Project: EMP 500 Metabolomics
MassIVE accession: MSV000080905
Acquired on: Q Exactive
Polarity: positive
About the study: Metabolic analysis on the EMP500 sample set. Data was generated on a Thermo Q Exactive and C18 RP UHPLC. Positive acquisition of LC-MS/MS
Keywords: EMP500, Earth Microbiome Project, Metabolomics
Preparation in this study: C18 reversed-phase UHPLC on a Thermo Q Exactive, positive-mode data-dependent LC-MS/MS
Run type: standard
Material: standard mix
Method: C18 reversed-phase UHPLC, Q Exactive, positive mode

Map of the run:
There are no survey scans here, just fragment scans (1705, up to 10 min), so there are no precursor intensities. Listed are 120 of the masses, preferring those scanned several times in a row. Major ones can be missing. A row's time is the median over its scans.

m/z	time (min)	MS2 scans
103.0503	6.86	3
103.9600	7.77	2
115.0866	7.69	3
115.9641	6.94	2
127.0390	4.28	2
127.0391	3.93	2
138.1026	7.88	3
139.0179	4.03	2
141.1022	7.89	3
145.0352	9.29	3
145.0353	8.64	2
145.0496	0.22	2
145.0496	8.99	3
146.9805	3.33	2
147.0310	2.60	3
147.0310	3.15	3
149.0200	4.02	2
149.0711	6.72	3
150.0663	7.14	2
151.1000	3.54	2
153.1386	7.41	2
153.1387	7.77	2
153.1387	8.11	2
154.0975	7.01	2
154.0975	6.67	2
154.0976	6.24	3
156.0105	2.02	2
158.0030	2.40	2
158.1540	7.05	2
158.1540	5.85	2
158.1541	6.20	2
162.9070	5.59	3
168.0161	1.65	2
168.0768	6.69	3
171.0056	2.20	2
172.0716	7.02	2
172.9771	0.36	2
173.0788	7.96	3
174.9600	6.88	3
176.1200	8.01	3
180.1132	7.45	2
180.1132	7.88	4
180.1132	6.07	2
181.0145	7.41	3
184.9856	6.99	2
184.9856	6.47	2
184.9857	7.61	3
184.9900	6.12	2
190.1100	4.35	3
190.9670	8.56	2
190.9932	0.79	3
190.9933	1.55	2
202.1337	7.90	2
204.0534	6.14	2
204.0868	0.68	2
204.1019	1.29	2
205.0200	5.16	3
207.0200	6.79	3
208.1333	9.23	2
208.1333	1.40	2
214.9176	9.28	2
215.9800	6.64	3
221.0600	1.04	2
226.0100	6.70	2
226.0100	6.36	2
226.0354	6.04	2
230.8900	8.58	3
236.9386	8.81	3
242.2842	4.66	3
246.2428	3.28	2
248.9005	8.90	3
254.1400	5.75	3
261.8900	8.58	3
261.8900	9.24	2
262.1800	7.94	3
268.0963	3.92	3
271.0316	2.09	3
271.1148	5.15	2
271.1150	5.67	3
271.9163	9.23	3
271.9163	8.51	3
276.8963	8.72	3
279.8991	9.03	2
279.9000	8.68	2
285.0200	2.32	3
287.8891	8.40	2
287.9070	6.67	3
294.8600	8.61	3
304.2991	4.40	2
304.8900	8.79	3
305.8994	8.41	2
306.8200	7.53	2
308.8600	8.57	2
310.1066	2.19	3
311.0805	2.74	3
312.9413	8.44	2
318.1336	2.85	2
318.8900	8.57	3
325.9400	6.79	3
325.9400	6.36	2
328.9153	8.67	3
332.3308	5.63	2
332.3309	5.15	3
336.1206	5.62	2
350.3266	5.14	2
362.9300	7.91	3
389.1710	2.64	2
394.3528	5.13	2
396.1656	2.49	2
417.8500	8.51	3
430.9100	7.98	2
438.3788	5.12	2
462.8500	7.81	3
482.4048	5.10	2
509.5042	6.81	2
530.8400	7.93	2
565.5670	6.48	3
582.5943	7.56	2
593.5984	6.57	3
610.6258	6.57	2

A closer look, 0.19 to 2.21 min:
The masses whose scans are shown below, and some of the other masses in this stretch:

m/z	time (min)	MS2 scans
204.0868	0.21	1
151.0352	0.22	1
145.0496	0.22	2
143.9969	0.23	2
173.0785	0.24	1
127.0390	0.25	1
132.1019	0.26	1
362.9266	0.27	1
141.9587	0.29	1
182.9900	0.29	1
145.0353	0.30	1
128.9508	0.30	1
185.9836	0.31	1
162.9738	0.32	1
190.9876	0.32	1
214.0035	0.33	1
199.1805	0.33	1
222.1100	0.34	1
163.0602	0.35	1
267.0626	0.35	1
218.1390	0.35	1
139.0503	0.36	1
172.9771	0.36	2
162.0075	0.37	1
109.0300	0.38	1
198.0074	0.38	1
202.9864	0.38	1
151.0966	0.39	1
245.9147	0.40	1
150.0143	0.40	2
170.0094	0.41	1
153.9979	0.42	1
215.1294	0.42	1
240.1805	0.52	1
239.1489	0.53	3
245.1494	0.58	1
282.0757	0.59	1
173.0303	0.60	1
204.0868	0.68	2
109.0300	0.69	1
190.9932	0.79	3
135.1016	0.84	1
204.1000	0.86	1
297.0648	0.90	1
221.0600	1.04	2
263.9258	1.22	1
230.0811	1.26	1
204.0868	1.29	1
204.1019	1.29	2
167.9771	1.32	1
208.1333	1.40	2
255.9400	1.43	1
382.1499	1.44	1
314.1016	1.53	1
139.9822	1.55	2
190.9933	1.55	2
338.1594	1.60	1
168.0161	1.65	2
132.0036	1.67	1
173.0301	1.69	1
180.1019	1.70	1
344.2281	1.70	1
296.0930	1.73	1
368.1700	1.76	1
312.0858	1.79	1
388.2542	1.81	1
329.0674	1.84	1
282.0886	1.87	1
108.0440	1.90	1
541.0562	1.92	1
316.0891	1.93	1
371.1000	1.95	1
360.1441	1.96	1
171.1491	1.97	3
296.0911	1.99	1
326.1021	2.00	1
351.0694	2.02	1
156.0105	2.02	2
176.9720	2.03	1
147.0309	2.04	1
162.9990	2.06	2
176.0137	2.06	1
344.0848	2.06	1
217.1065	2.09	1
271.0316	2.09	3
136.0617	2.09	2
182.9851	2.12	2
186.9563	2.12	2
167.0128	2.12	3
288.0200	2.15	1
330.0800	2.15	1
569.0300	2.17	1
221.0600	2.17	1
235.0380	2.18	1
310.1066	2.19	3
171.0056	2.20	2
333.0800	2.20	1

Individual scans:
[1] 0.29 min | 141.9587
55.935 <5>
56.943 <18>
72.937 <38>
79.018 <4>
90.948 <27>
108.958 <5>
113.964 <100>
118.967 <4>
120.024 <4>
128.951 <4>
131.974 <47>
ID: Likely inorganic or metal-containing ion.

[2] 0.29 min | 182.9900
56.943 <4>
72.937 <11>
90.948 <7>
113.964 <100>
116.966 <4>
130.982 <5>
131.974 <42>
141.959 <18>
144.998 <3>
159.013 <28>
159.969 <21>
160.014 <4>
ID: Likely inorganic or metal-containing ion.

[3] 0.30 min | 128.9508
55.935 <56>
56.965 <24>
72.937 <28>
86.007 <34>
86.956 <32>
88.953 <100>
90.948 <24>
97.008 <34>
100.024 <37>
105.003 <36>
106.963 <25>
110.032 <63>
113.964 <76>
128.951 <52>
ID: Reads as iron adduct ion (FeC2H3NO2+). A better scan would help confirm this.

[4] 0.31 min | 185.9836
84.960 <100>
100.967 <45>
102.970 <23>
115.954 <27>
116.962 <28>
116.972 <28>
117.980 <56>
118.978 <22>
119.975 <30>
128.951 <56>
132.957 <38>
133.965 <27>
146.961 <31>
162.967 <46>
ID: Likely inorganic or metal-containing ion.

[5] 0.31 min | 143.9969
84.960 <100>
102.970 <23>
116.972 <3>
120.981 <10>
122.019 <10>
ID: Likely inorganic or metal-containing ion.

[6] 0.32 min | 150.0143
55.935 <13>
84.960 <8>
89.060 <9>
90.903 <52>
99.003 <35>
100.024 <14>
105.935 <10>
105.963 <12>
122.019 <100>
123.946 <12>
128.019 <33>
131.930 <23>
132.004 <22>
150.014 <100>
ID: Losses from the precursor: H2O to 132.004, CO to 122.019.

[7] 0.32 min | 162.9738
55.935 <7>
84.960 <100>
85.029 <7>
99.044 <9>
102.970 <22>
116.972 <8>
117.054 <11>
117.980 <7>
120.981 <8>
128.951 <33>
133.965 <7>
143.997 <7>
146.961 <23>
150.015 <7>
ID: Likely inorganic or metal-containing ion. A better scan would help confirm this.

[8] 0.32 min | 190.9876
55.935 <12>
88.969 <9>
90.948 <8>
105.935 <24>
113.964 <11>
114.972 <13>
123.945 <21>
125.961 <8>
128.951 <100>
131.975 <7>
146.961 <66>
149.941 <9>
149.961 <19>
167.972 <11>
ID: Likely inorganic or metal-containing ion.

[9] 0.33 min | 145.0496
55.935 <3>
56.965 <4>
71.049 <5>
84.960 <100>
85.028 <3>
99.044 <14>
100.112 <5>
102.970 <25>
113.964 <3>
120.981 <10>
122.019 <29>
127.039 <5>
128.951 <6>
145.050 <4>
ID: Tentative composition C6H9O4+. Much of the strong signal is not assigned to this ion.

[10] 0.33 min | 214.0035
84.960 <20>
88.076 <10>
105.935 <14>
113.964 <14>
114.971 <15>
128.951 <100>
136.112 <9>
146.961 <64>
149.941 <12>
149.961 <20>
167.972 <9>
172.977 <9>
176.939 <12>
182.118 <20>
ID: Likely inorganic or metal-containing ion.

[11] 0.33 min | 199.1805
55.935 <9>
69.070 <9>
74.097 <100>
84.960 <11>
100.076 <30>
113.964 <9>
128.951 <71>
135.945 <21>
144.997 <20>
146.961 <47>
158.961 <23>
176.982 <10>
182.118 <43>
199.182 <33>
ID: C11H23N2O+; most likely C11H22N2O as [M+H]+. No structure assigned. Much of the strong signal is not assigned to this ion.

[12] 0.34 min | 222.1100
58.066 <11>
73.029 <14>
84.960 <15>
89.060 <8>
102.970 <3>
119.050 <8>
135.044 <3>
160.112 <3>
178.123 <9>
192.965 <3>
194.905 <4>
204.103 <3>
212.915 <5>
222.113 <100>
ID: C12H16NO3+; most likely C12H15NO3 as [M+H]+. No structure assigned.
Assigned peaks:
222.113 C12H16NO3+ (precursor)
204.103 C12H14NO2+ (loss of H2O)
178.123 C11H16NO+ (loss of CO2)
160.112 C11H14N+ (loss of CH2O3)
135.044 C8H7O2+ (loss of C4H9NO)
119.050 C8H7O+
73.029 C3H5O2+
58.066 C3H8N+

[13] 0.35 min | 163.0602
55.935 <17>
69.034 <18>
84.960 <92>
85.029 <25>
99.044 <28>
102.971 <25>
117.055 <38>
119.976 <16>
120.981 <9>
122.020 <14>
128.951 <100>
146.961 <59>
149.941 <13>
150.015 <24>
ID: Ion formula C6H11O5+; adduct and structure open. Much of the strong signal is not assigned to this ion.

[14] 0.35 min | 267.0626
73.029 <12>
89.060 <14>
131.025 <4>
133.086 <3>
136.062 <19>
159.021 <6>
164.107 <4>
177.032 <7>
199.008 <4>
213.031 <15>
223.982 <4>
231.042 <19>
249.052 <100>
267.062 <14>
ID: Losses from the precursor: H2O to 249.052, 2 H2O to 231.042, 3 H2O to 213.031. Formula candidates: C9H16O7P+, score 0.65; C14H12NaO4+, score 0.24. The first would be C9H15O7P as [M+H]+. Assuming C9H16O7P+: peaks explained: 249.052 C9H14O6P+, 231.042 C9H12O5P+, 213.031 C9H10O4P+, 177.032 C6H10O4P+, 159.021 C6H8O3P+, 89.060 C4H9O2+, 73.029 C3H5O2+.

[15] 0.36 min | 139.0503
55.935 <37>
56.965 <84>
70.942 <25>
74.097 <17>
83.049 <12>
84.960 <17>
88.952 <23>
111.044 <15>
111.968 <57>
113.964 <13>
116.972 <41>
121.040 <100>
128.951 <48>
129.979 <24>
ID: Ion formula C6H7N2O2+; adduct and structure open. A better scan would help confirm this. Much of the strong signal is not assigned to this ion.

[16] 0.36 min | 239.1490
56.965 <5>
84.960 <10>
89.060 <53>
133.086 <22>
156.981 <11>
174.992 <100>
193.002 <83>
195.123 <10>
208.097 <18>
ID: Ion formula C10H23O6+; adduct and structure open. Much of the strong signal is not assigned to this ion.

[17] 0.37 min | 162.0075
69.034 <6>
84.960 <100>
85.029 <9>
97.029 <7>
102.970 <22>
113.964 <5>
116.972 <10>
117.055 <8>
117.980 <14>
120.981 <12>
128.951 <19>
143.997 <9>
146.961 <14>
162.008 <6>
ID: Likely inorganic or metal-containing ion.

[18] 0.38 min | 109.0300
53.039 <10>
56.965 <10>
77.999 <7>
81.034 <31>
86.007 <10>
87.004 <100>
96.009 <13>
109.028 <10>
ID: Small ions: 81.034 C5H5O+, 53.039 C4H5+.

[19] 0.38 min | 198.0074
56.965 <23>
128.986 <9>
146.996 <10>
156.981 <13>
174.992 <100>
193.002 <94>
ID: Reads as calcium adduct ion (CaC6H8NO4+).

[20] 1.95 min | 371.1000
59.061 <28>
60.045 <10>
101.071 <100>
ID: Small ions: 101.071 C4H9N2O+, 60.045 C2H6NO+, 59.061 C2H7N2+.

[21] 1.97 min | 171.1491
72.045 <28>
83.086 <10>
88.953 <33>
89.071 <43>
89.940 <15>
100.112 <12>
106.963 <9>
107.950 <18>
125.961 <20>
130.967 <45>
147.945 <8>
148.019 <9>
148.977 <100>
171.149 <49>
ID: Tentative composition C9H19N2O+. Much of the strong signal is not assigned to this ion.

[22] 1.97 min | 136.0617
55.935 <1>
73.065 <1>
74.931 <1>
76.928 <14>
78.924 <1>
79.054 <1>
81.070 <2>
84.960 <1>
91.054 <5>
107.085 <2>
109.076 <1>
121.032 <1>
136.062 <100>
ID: Tentative composition C5H6N5+.

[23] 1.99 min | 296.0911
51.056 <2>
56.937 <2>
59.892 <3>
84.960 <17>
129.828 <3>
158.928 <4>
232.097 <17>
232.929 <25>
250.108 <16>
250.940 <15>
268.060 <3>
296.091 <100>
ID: Likely inorganic or metal-containing ion. A better scan would help confirm this.

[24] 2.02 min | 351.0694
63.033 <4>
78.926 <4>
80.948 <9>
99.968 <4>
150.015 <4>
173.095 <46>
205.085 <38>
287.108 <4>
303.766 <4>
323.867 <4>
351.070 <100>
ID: Formula candidates: C10H16N4O8P+, score 0.16.

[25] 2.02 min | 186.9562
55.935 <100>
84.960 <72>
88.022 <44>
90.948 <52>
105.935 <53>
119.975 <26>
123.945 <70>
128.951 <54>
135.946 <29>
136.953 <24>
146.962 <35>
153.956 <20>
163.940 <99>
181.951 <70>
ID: Likely inorganic or metal-containing ion.

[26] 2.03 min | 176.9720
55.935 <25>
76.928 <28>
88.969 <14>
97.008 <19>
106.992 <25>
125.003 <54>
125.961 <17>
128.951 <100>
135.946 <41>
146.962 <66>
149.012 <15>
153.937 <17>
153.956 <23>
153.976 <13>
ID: Likely inorganic or metal-containing ion.

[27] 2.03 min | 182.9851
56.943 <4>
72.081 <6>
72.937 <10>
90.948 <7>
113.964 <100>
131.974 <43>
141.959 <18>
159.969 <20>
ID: Likely inorganic or metal-containing ion.

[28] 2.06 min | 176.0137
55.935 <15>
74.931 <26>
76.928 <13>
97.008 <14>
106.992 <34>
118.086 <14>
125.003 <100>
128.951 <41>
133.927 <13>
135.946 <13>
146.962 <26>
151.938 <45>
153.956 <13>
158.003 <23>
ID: Likely inorganic or metal-containing ion. A better scan would help confirm this.

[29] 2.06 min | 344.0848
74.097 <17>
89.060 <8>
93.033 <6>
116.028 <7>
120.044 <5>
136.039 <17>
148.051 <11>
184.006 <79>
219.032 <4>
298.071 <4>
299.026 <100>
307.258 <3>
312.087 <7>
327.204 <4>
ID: Small ions: 93.033 C6H5O+, 89.060 C4H9O2+, 74.097 C4H12N+.

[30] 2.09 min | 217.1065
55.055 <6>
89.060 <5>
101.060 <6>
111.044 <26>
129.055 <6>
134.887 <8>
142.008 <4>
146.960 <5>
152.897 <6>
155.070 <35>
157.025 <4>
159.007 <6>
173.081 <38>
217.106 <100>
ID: Losses from the precursor: C6H10O5 to 55.055. Formula candidates: C10H17O5+, score 0.60. The first would be C10H16O5 as [M+H]+. Assuming C10H17O5+: fragment formulas: 173.081 C8H13O4+, 155.070 C8H11O3+, 129.055 C6H9O3+, 111.044 C6H7O2+, 101.060 C5H9O2+, 89.060 C4H9O2+, 55.055 C4H7+.

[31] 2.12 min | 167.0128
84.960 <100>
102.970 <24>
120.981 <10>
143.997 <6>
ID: Likely inorganic or metal-containing ion.

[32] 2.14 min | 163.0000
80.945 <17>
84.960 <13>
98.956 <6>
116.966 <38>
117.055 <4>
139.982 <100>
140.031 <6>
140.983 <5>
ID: Likely inorganic or metal-containing ion.

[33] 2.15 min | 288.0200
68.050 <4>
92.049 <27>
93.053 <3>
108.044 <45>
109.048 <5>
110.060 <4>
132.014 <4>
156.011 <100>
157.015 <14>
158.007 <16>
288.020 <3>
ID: Tentatively Cc1onc(NS(=O)(=O)c2ccc(N)cc2)c1Cl (C10H10ClN3O3S, [M+H]+).
Assigned peaks:
288.020 C10H11ClN3O3S+ (precursor)
156.011 C6H6NO2S+
110.060 C6H8NO+
108.044 C6H6NO+
92.049 C6H6N+
68.050 C4H6N+
Possible structures for C10H10ClN3O3S [M+H]+ (probability):
Cc1onc(NS(=O)(=O)c2ccc(N)cc2)c1Cl, p=0.67
something else, p=0.33

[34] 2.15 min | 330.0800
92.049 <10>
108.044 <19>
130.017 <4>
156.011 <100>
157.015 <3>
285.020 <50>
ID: Small ions: 108.044 C6H6NO+, 92.049 C6H6N+.

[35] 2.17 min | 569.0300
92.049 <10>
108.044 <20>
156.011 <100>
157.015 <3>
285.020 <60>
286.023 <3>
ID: The ion at 285.020 would be the monomer if this is a proton-bound dimer. Small ions: 108.044 C6H6NO+, 92.049 C6H6N+.

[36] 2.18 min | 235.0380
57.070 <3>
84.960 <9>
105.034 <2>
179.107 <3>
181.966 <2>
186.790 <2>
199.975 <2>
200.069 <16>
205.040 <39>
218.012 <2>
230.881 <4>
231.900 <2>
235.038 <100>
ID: Tentative composition C10H8ClN4O+. The call may need more than this one scan.

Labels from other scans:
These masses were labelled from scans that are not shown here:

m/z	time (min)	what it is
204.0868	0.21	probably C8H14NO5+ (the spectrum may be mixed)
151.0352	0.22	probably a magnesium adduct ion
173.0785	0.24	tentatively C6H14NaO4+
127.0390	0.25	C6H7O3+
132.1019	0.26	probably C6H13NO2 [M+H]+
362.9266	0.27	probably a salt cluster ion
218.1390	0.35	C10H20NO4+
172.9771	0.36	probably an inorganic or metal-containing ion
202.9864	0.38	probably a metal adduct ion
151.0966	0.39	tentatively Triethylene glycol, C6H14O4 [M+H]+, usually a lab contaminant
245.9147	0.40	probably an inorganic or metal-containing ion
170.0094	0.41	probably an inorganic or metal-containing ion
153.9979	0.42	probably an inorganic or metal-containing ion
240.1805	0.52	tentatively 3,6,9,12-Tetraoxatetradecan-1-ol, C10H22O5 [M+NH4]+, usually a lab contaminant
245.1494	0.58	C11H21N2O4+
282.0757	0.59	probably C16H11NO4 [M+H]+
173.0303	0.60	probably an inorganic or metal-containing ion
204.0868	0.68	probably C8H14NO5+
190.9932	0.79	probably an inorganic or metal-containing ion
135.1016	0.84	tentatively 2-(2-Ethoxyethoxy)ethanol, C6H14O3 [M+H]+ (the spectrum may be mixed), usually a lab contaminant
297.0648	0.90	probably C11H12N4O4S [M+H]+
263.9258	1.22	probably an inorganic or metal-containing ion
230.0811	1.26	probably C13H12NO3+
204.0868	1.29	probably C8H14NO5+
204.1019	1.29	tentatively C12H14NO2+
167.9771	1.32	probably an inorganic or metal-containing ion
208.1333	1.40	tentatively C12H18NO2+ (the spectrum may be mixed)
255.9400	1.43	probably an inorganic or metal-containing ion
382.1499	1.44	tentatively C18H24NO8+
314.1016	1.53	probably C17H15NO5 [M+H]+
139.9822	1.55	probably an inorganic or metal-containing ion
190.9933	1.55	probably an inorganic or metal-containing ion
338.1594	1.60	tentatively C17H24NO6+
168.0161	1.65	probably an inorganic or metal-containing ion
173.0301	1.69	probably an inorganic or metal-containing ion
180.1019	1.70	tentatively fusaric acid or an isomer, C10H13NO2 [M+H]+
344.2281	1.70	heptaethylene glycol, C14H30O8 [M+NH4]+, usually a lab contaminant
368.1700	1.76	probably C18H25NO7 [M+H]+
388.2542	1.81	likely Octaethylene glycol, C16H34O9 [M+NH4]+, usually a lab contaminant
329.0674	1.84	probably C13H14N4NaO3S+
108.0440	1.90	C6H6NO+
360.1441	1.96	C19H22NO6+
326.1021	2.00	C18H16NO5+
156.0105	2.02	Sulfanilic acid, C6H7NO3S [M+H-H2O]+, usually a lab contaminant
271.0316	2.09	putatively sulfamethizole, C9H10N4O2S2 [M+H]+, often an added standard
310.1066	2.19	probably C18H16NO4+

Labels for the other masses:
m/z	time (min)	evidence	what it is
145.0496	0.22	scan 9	tentatively C6H9O4+ (the spectrum may be mixed)
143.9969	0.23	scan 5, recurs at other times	probably an inorganic or metal-containing ion (perhaps background, or a peak's tail)
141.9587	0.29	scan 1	probably an inorganic or metal-containing ion
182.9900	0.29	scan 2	probably an inorganic or metal-containing ion
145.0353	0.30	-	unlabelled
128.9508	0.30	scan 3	probably an iron adduct ion
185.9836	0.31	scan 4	probably an inorganic or metal-containing ion
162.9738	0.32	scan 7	probably an inorganic or metal-containing ion
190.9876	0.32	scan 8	probably an inorganic or metal-containing ion
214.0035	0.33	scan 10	probably an inorganic or metal-containing ion
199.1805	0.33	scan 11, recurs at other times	probably C11H22N2O [M+H]+ (the spectrum may be mixed) (perhaps background, or a peak's tail)
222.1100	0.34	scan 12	probably C12H15NO3 [M+H]+
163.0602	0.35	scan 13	probably C6H11O5+ (the spectrum may be mixed)
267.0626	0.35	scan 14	unlabelled
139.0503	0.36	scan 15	probably C6H7N2O2+ (the spectrum may be mixed)
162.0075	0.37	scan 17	probably an inorganic or metal-containing ion
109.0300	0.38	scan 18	unlabelled
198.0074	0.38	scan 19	probably a calcium adduct ion
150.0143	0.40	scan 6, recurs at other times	unlabelled (perhaps background, or a peak's tail)
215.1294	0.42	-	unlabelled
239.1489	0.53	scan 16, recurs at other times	probably C10H23O6+ (the spectrum may be mixed) (perhaps background, or a peak's tail)
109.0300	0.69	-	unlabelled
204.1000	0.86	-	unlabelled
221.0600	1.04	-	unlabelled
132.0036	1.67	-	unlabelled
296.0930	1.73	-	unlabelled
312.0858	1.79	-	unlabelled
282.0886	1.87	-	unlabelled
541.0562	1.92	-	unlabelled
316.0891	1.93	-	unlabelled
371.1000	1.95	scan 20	unlabelled
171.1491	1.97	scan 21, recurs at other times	tentatively C9H19N2O+ (the spectrum may be mixed) (perhaps background, or a peak's tail)
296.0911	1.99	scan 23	probably an inorganic or metal-containing ion
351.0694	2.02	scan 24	unlabelled
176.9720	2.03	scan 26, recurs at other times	probably an inorganic or metal-containing ion (perhaps background, or a peak's tail)
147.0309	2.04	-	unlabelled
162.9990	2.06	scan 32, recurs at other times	probably an inorganic or metal-containing ion (perhaps background, or a peak's tail)
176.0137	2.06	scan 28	probably an inorganic or metal-containing ion
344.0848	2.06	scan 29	unlabelled
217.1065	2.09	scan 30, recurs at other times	unlabelled (perhaps background, or a peak's tail)
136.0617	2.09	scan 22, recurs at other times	tentatively C5H6N5+ (perhaps background, or a peak's tail)
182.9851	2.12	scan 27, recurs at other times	probably an inorganic or metal-containing ion (perhaps background, or a peak's tail)
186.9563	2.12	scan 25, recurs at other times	probably an inorganic or metal-containing ion (perhaps background, or a peak's tail)
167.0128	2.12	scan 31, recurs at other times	probably an inorganic or metal-containing ion (perhaps background, or a peak's tail)
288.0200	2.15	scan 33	tentatively Cc1onc(NS(=O)(=O)c2ccc(N)cc2)c1Cl, C10H10ClN3O3S [M+H]+, often an added standard
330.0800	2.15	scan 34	unlabelled
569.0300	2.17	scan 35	unlabelled
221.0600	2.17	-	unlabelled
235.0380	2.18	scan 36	tentatively C10H8ClN4O+
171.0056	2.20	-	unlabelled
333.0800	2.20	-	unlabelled